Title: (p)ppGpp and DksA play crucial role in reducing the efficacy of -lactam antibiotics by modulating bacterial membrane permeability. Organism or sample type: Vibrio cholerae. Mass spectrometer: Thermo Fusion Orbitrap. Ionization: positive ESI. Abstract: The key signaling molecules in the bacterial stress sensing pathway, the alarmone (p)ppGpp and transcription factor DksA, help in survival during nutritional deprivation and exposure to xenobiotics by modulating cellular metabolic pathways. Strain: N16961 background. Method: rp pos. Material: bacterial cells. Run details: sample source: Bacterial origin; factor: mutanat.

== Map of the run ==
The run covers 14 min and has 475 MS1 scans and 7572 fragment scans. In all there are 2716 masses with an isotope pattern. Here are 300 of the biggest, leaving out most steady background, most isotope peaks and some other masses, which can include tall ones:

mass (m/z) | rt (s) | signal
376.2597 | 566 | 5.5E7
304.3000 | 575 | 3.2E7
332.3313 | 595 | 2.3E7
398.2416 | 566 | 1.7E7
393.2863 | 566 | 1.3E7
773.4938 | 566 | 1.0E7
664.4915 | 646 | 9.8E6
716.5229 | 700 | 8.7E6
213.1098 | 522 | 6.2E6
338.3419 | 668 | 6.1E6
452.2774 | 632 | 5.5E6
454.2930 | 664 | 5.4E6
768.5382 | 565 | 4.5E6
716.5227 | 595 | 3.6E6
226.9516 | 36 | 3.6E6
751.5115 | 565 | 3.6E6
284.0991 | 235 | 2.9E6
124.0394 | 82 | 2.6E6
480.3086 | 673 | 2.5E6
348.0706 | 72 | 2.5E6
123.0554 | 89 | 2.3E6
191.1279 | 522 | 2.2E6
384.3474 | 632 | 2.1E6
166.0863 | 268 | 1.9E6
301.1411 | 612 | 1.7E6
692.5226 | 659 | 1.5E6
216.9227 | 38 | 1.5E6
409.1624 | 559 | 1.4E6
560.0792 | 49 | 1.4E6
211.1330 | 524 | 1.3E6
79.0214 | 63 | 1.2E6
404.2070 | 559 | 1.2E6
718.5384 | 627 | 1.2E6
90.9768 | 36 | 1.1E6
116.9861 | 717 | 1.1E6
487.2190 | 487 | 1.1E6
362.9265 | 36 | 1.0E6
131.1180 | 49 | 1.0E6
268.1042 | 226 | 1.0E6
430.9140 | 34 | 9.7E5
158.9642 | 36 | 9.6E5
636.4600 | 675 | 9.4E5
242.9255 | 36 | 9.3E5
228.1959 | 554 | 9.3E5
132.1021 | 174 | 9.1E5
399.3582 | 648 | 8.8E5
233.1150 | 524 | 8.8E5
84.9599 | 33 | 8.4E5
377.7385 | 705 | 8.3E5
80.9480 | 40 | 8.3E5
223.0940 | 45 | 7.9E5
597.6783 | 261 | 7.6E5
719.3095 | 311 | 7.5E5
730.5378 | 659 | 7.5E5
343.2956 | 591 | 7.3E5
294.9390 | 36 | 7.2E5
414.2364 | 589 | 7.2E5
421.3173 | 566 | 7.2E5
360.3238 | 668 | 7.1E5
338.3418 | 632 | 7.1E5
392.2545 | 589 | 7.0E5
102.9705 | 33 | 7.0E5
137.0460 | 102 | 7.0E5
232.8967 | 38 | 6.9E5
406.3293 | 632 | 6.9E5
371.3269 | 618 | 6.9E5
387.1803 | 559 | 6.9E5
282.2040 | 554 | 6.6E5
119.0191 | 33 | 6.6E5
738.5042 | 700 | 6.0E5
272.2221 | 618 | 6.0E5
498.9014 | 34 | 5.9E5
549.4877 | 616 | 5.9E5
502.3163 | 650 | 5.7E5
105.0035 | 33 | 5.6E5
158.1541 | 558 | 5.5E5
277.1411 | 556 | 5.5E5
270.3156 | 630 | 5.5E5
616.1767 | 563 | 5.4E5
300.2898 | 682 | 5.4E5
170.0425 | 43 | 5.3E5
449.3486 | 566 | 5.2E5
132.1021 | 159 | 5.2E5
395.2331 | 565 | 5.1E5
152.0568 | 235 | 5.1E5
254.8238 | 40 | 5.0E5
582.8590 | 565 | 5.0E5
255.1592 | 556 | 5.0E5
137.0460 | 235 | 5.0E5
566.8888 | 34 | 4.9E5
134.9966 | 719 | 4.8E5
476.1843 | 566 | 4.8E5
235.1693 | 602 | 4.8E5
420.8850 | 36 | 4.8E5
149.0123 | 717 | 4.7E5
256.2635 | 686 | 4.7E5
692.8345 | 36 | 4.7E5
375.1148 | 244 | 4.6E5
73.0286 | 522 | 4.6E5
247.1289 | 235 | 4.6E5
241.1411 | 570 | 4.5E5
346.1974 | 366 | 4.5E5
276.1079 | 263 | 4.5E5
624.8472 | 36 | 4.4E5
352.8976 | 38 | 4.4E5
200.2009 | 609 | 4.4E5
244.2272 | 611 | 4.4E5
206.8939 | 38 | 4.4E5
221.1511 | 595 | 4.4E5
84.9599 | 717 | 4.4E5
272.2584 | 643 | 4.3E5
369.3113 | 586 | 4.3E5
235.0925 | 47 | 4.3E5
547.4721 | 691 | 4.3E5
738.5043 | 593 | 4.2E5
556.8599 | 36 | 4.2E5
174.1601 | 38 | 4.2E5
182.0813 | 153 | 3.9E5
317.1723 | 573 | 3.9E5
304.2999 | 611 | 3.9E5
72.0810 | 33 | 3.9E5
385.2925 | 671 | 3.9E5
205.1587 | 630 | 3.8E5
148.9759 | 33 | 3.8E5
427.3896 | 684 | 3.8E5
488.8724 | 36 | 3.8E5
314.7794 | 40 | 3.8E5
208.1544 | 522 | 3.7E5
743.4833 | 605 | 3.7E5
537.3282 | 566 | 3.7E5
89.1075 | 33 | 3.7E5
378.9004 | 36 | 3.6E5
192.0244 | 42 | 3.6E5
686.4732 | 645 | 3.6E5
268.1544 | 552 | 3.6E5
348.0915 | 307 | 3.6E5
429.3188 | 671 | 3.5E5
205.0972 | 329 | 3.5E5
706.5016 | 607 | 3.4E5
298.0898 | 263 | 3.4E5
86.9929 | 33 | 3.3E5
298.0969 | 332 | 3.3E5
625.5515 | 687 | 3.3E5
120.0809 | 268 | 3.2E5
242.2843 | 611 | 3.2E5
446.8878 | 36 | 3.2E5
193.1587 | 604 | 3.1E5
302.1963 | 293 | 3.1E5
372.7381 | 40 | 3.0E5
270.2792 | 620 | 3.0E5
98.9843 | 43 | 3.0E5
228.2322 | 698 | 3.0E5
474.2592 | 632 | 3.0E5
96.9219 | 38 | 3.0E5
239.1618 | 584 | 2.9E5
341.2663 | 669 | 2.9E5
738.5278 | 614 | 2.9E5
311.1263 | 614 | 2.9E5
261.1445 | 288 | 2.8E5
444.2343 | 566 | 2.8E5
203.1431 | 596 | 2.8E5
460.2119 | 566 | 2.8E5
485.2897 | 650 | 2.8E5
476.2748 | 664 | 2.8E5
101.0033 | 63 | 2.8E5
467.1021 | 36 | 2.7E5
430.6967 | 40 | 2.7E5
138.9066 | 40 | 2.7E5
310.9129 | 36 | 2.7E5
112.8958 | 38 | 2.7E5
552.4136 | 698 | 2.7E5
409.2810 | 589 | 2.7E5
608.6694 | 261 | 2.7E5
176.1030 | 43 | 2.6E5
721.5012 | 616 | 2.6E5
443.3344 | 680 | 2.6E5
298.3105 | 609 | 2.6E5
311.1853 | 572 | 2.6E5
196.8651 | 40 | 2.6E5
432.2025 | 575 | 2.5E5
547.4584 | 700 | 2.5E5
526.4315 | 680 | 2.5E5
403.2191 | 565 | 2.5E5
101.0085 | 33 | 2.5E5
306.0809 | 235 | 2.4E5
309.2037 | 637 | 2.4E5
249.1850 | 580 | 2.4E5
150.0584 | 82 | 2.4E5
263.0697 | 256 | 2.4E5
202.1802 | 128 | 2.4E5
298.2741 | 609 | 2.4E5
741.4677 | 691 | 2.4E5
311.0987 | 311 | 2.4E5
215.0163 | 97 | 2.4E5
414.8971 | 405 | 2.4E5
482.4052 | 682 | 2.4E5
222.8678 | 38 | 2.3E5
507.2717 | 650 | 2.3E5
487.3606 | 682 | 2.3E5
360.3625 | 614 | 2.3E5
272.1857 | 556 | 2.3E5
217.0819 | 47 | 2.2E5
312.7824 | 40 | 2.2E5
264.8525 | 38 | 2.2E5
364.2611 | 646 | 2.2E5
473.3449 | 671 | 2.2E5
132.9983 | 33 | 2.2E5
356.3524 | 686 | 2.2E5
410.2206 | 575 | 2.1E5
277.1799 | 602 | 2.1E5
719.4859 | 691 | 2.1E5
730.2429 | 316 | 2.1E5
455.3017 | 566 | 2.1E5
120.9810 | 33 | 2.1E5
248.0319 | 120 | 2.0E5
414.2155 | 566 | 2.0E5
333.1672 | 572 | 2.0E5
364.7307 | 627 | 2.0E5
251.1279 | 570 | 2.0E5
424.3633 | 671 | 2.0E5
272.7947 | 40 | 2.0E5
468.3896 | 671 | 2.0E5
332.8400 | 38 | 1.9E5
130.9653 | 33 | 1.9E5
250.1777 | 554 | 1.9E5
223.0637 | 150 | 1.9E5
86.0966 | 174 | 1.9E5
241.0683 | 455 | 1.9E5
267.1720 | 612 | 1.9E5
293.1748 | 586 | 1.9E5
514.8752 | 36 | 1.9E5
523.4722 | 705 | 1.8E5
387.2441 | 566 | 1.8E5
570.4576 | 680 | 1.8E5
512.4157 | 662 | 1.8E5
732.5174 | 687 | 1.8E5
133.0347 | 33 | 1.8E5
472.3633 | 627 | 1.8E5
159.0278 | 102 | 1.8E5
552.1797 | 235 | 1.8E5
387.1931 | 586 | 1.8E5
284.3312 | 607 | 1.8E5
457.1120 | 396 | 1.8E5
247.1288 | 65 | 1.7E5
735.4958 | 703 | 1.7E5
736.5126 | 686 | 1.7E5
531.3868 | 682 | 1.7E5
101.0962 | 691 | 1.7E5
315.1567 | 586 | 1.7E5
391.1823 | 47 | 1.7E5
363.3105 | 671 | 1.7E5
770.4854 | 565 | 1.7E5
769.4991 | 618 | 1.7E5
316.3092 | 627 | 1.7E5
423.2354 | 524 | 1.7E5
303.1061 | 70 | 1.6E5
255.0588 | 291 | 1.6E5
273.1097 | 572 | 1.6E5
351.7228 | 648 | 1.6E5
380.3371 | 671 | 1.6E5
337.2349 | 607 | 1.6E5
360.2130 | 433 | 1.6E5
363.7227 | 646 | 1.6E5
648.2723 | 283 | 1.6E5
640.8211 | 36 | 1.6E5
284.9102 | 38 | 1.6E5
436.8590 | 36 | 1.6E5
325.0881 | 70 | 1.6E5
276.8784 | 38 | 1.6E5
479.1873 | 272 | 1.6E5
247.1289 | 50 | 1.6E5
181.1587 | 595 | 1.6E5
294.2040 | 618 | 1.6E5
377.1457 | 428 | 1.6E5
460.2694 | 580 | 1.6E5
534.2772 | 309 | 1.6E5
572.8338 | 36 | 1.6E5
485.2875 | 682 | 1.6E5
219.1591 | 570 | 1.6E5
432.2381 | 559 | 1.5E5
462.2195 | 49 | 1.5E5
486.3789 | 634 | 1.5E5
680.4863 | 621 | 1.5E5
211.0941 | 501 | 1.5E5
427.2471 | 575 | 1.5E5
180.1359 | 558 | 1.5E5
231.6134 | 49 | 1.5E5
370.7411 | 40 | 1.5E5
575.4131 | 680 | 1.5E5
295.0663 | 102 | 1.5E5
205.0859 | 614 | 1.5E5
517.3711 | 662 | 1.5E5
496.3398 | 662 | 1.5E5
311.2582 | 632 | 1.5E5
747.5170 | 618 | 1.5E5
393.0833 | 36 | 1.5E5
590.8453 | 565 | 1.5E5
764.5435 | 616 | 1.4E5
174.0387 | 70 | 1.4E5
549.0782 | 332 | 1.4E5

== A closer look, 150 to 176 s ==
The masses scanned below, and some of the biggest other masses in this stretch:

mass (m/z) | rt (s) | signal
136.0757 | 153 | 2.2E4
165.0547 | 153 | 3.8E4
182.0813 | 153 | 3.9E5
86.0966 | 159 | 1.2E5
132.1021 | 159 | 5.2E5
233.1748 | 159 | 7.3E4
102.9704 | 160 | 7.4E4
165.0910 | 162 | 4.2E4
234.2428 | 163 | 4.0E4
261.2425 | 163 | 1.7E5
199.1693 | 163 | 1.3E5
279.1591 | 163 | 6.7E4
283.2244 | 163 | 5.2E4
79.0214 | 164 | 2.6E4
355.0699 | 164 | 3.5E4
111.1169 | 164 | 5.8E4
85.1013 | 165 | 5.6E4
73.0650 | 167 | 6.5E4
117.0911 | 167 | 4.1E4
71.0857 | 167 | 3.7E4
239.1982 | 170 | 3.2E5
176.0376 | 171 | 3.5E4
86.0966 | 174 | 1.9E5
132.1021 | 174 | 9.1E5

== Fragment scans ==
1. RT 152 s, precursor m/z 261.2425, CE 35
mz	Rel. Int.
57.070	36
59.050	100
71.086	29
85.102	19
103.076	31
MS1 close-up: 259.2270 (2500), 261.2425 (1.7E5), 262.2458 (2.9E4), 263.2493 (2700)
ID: Ion C15H33O3+, likely [M+H]+ of C15H32O3; structure open. Estimated probability 0.97. Likely class: Organooxygen compounds.
Chance of each structure for C15H32O3 [M+H]+: 1-[2-(2-methoxyethoxy)ethoxy]decane, CCCCCCCCCCOCCOCCOC 0.45; something else 0.55

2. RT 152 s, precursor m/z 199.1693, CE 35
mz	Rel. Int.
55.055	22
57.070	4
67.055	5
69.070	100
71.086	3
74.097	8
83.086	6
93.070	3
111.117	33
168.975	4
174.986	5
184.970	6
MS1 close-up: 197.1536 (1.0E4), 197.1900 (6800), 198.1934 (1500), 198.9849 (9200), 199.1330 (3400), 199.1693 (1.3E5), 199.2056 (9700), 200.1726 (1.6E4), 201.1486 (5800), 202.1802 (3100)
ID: Peaks explained: 111.117 C8H15+, 83.086 C6H11+, 69.070 C5H9+, 67.055 C5H7+, 57.070 C4H9+, 55.055 C4H7+. Composition C12H23O2+; not identified further. Estimated probability 1.00.

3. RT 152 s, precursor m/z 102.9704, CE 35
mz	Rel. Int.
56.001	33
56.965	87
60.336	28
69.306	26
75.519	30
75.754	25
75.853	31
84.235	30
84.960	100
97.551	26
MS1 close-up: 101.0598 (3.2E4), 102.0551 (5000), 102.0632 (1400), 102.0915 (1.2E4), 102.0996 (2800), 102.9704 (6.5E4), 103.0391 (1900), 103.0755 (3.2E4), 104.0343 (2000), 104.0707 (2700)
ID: Likely inorganic or metal-containing ion. Estimated probability 0.80.

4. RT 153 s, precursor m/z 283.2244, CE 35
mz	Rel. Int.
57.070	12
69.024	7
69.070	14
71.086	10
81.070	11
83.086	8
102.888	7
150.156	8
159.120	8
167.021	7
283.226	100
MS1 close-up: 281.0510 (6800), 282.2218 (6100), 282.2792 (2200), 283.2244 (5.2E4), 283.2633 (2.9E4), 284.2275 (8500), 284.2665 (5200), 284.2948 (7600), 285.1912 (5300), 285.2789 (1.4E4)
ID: Ion C15H32NaO3+, likely [M+Na]+ of C15H32O3; structure open. Estimated probability 0.90. Likely class: Organooxygen compounds. This ion alone may not settle the call.

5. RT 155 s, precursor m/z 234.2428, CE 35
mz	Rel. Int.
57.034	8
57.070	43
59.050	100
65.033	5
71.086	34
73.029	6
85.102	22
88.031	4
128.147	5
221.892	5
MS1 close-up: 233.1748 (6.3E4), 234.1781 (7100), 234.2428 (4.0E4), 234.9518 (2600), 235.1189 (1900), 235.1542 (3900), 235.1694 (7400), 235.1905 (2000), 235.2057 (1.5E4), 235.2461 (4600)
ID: Fragment formulas: 71.086 C5H11+, 59.050 C3H7O+, 57.070 C4H9+. Ion C13H32NO2+, likely [M+NH4]+ of C13H28O2; structure open. Estimated probability 0.92. Likely class: Organooxygen compounds.

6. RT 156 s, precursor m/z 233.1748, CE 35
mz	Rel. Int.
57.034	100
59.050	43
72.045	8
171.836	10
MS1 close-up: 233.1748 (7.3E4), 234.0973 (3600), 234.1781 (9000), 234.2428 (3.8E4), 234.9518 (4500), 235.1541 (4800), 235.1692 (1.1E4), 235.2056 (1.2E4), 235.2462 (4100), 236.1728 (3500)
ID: Assigned ions: 59.050 C3H7O+, 57.034 C3H5O+. Composition C12H25O4+; not identified further. Estimated probability 0.96.
Chance of each structure: 3-[3-(3-prop-2-enoxypropoxy)propoxy]propan-1-ol, C=CCOCCCOCCCOCCCO as [M+H]+ 0.06; Tetrapropylene glycol, CC(O)COC(C)COC(C)COC(C)CO as [M+H-H2O]+ 0.05; something else 0.89

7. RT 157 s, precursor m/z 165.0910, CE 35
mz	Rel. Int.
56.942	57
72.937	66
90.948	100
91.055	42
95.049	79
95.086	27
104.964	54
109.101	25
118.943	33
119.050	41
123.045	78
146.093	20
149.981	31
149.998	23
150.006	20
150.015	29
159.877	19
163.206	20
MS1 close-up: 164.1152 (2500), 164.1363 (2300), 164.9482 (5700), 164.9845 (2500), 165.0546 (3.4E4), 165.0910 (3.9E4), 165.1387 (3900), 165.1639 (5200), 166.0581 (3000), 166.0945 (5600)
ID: Precursor loses C3H6 to 123.045, C2H6O to 119.050. Composition C10H13O2+; not identified further. Some main peaks are unassigned, so the spectrum may be mixed. The spectrum may be mixed.

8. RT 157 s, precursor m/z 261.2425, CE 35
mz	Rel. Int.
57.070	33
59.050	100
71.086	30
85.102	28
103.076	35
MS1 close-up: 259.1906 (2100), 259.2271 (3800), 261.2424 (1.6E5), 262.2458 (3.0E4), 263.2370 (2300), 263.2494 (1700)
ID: Assigned product ions: 103.076 C5H11O2+, 85.102 C6H13+, 71.086 C5H11+, 59.050 C3H7O+, 57.070 C4H9+. Ion C15H33O3+, likely [M+H]+ of C15H32O3; structure open. Estimated probability 0.97. Likely class: Organooxygen compounds.
Chance of each structure for C15H32O3 [M+H]+: 1-[2-(2-methoxyethoxy)ethoxy]decane, CCCCCCCCCCOCCOCCOC 0.45; something else 0.55

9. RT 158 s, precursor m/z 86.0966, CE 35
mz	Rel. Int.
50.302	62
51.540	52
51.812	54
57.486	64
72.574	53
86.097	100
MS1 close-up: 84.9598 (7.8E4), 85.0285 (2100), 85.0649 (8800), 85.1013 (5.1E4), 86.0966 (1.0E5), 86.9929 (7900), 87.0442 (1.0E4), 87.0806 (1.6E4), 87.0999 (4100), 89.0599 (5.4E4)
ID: Composition C5H12N+; not identified further. Possibly formed in the source. Some main peaks are unassigned, so the spectrum may be mixed.

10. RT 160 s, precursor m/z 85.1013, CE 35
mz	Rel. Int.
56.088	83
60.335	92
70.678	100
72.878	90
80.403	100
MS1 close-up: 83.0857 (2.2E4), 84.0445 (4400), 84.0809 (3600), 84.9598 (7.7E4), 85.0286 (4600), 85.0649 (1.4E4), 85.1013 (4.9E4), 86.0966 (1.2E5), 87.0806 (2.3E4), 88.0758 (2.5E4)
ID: Best ion formula, uncertain: C6H13+. This scan alone may not settle the call. Some main peaks are unassigned, so the spectrum may be mixed. The spectrum may be mixed.

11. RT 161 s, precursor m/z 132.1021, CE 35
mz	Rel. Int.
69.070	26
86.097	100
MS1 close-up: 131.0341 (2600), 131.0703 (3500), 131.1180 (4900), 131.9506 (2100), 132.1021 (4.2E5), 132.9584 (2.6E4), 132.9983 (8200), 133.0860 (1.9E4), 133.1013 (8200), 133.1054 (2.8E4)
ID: Precursor loses CH2O2 to 86.097. [M+H]+ of C6H13NO2; probably Isoleucine, CCC(C)C(N)C(=O)O or a near isomer. Estimated probability 0.83. Likely class: Carboxylic acids and derivatives.

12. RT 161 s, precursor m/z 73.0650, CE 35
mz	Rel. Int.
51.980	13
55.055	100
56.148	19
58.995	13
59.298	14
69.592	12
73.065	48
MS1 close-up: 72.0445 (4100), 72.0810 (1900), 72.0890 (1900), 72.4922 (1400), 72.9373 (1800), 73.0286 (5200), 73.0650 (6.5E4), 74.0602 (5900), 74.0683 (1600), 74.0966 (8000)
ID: Precursor loses H2O to 55.055. Composition C4H9O+; not identified further. Estimated probability 0.97.
Chance of each structure for C4H8O [M+H]+: 2-methylpropanal, CC(C)C=O 0.37; Butanone, CCC(C)=O 0.11; Butanal, CCCC=O 0.08; something else 0.44

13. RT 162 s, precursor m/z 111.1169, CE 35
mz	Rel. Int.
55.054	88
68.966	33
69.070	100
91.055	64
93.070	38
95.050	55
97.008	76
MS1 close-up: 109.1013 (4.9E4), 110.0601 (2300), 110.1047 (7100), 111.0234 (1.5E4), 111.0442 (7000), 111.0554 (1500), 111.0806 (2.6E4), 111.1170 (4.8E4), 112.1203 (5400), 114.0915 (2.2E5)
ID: Precursor loses C3H6 to 69.070, C4H8 to 55.054. Assigned product ions: 69.070 C5H9+, 55.054 C4H7+. Composition C8H15+; not identified further. The spectrum may be mixed.

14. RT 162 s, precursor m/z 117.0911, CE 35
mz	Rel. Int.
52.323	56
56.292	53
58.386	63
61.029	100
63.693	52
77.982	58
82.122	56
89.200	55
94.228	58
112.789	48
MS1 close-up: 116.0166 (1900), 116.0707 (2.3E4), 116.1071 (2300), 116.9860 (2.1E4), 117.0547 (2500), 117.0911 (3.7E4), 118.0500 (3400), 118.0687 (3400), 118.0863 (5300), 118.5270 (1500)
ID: Precursor loses C4H8 to 61.029. Composition C6H13O2+; not identified further. This scan alone may not settle the call. Some main peaks are unassigned, so the spectrum may be mixed.

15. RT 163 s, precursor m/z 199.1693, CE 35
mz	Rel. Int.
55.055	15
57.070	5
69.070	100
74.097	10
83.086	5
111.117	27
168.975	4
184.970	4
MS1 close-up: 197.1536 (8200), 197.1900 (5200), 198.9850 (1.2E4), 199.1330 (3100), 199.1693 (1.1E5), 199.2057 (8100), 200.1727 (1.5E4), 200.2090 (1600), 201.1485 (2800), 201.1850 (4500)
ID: Composition C12H23O2+; not identified further. Estimated probability 1.00.

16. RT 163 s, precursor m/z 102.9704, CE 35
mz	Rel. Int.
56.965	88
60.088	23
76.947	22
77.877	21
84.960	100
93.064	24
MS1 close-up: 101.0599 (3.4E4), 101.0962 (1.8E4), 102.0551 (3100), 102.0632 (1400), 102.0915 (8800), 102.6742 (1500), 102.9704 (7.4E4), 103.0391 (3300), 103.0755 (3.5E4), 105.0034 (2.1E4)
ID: Likely inorganic or metal-containing ion. Estimated probability 0.80.

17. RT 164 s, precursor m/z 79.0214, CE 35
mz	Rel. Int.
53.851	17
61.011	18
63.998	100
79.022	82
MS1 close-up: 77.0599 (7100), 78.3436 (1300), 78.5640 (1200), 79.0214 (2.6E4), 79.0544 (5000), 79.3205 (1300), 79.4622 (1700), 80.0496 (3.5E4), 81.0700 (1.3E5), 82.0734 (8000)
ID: Precursor loses H2O to 61.011. C2H6OS, seen as [M+H]+; assigned to Dimethyl sulfoxide, C[S+](C)[O-]. Estimated probability 0.90.
Chance of each structure for C2H6OS [M+H]+: Dimethyl sulfoxide, C[S+](C)[O-] 0.90; something else 0.10

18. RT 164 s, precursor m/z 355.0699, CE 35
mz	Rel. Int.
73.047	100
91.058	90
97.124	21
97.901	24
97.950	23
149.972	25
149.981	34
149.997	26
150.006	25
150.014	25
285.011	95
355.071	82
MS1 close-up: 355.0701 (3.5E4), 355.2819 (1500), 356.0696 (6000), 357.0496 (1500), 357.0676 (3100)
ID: Likely siloxane background ion. This scan alone may not settle the call. Estimated probability 0.93.

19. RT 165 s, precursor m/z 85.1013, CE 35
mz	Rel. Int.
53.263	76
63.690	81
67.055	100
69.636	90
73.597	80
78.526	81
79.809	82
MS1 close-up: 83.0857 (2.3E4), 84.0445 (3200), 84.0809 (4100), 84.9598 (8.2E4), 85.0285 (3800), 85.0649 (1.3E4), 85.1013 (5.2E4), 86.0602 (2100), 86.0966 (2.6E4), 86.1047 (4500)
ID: Composition C6H13+; not identified further. This scan alone may not settle the call. Some main peaks are unassigned, so the spectrum may be mixed. The spectrum may be mixed.

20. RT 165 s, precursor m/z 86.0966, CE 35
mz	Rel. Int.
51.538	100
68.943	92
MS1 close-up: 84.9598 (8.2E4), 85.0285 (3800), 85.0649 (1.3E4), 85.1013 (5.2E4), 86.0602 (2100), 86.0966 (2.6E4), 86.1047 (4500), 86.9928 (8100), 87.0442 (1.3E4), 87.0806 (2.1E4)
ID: Composition C5H12N+; not identified further. Possibly formed in the source. Some main peaks are unassigned, so the spectrum may be mixed.

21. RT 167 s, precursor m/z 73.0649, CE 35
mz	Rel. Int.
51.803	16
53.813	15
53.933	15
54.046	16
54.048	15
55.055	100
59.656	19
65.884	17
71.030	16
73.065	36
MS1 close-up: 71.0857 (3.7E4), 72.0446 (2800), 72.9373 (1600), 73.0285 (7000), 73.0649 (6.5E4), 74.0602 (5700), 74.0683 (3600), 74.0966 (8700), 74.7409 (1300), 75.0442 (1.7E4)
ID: Precursor loses H2O to 55.055. Ion C4H9O+, likely [M+H]+ of C4H8O; structure open. Estimated probability 0.70.
Chance of each structure for C4H8O [M+H]+: 2-methylpropanal, CC(C)C=O 0.41; Butanone, CCC(C)=O 0.09; Butanal, CCCC=O 0.06; something else 0.44

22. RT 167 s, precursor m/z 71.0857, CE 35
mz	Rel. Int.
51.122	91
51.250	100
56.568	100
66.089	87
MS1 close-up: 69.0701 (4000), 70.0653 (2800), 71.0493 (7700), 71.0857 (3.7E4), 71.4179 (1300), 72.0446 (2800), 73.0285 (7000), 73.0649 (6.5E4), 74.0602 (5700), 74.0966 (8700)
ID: Composition C5H11+; not identified further. Possibly formed in the source. Some main peaks are unassigned, so the spectrum may be mixed.

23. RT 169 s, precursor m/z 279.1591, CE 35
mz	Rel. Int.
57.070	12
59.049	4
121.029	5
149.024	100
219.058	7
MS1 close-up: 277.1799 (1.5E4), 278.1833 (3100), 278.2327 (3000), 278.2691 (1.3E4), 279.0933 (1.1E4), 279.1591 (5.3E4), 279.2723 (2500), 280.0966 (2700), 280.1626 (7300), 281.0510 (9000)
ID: Fragment formulas: 149.024 C8H5O3+, 57.070 C4H9+. [M+H]+ of C16H22O4; probably Dibutyl phthalate, CCCCOC(=O)c1ccccc1C(=O)OCCCC or a near isomer. Estimated probability 0.82. Likely class: Benzene and substituted derivatives.

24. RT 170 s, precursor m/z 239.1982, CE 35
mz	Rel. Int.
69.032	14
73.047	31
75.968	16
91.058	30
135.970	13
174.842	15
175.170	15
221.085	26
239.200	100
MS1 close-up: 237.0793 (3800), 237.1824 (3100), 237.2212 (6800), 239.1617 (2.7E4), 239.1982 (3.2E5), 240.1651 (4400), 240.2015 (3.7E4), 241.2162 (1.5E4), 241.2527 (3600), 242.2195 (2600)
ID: Likely siloxane background ion. This scan alone may not settle the call. Estimated probability 0.93.

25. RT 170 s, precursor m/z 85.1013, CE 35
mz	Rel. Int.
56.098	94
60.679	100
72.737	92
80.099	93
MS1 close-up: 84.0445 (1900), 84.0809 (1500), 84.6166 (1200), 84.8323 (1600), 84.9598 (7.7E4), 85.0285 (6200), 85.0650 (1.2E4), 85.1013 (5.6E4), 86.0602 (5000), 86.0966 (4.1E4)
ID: Composition C6H13+; not identified further. This scan alone may not settle the call. Some main peaks are unassigned, so the spectrum may be mixed. The spectrum may be mixed.

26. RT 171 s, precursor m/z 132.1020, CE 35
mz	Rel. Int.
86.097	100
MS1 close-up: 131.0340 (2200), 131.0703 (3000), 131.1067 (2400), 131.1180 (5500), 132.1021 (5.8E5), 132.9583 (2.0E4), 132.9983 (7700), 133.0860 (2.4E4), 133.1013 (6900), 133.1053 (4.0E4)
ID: Precursor loses CH2O2 to 86.097. Ion C6H14NO2+, likely [M+H]+ of C6H13NO2; structure open. Estimated probability 0.99. Likely class: Carboxylic acids and derivatives.
Chance of each structure for C6H13NO2 [M+H]+: Leucine, CC(C)CC(N)C(=O)O 0.47; Isoleucine, CCC(C)C(N)C(=O)O 0.12; Norleucine, CCCCC(N)C(=O)O 0.03; something else 0.38

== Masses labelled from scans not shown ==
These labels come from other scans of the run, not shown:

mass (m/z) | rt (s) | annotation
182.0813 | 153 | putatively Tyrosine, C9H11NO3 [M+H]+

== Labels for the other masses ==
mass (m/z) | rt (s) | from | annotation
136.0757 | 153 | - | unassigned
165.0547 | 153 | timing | probably [M+H-NH3]+ of the molecule that gives 182.0813 (putatively Tyrosine)
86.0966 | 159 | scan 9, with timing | C5H12N+, probably an in-source fragment of the molecule that gives 132.1021 (likely Isoleucine or an isomer)
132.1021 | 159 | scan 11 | likely Isoleucine or an isomer, C6H13NO2 [M+H]+
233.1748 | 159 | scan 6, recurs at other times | C12H25O4+ (perhaps background, or a peak's tail)
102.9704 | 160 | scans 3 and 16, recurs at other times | probably an inorganic or metal-containing ion (perhaps background, or a peak's tail)
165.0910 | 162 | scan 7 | probably C10H13O2+ (the spectrum may be mixed)
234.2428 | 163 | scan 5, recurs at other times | probably C13H28O2 [M+NH4]+ (perhaps background, or a peak's tail)
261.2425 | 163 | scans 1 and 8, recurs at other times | probably C15H32O3 [M+H]+ (perhaps background, or a peak's tail)
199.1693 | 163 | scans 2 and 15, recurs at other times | C12H23O2+ (perhaps background, or a peak's tail)
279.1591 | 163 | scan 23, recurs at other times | likely Dibutyl phthalate or an isomer, C16H22O4 [M+H]+, usually a lab contaminant (perhaps background, or a peak's tail)
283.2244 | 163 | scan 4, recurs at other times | probably C15H32O3 [M+Na]+ (perhaps background, or a peak's tail)
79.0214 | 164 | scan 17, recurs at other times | Dimethyl sulfoxide, C2H6OS [M+H]+, usually a lab contaminant (perhaps background, or a peak's tail)
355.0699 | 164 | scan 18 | probably a siloxane background ion
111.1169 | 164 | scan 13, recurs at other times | probably C8H15+ (the spectrum may be mixed) (perhaps background, or a peak's tail)
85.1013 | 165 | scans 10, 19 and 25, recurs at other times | tentatively C6H13+ (the spectrum may be mixed) (perhaps background, or a peak's tail)
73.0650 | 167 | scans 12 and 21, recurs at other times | probably C4H8O [M+H]+ (perhaps background, or a peak's tail)
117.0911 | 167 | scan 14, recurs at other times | probably C6H13O2+ (the spectrum may be mixed) (perhaps background, or a peak's tail)
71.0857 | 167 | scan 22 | probably C5H11+ (the spectrum may be mixed)
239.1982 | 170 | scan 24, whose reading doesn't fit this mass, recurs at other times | unassigned (perhaps background, or a peak's tail)
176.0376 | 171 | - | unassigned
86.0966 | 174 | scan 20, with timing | C5H12N+, probably an in-source fragment of the molecule that gives 132.1021 (C6H13NO2)
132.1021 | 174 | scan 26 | probably C6H13NO2 [M+H]+

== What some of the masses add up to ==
- At 153 s, 2 masses probably come from one molecule, putatively Tyrosine (C9H11NO3): 182.0813 [M+H]+ and 165.0547 [M+H-NH3]+.
- At 159 s, 2 masses probably come from one molecule, likely Isoleucine or an isomer (C6H13NO2): 132.1021 [M+H]+ and 86.0966 fragment.
- At 174 s, 2 masses probably come from one molecule, C6H13NO2: 132.1021 [M+H]+ and 86.0966 fragment.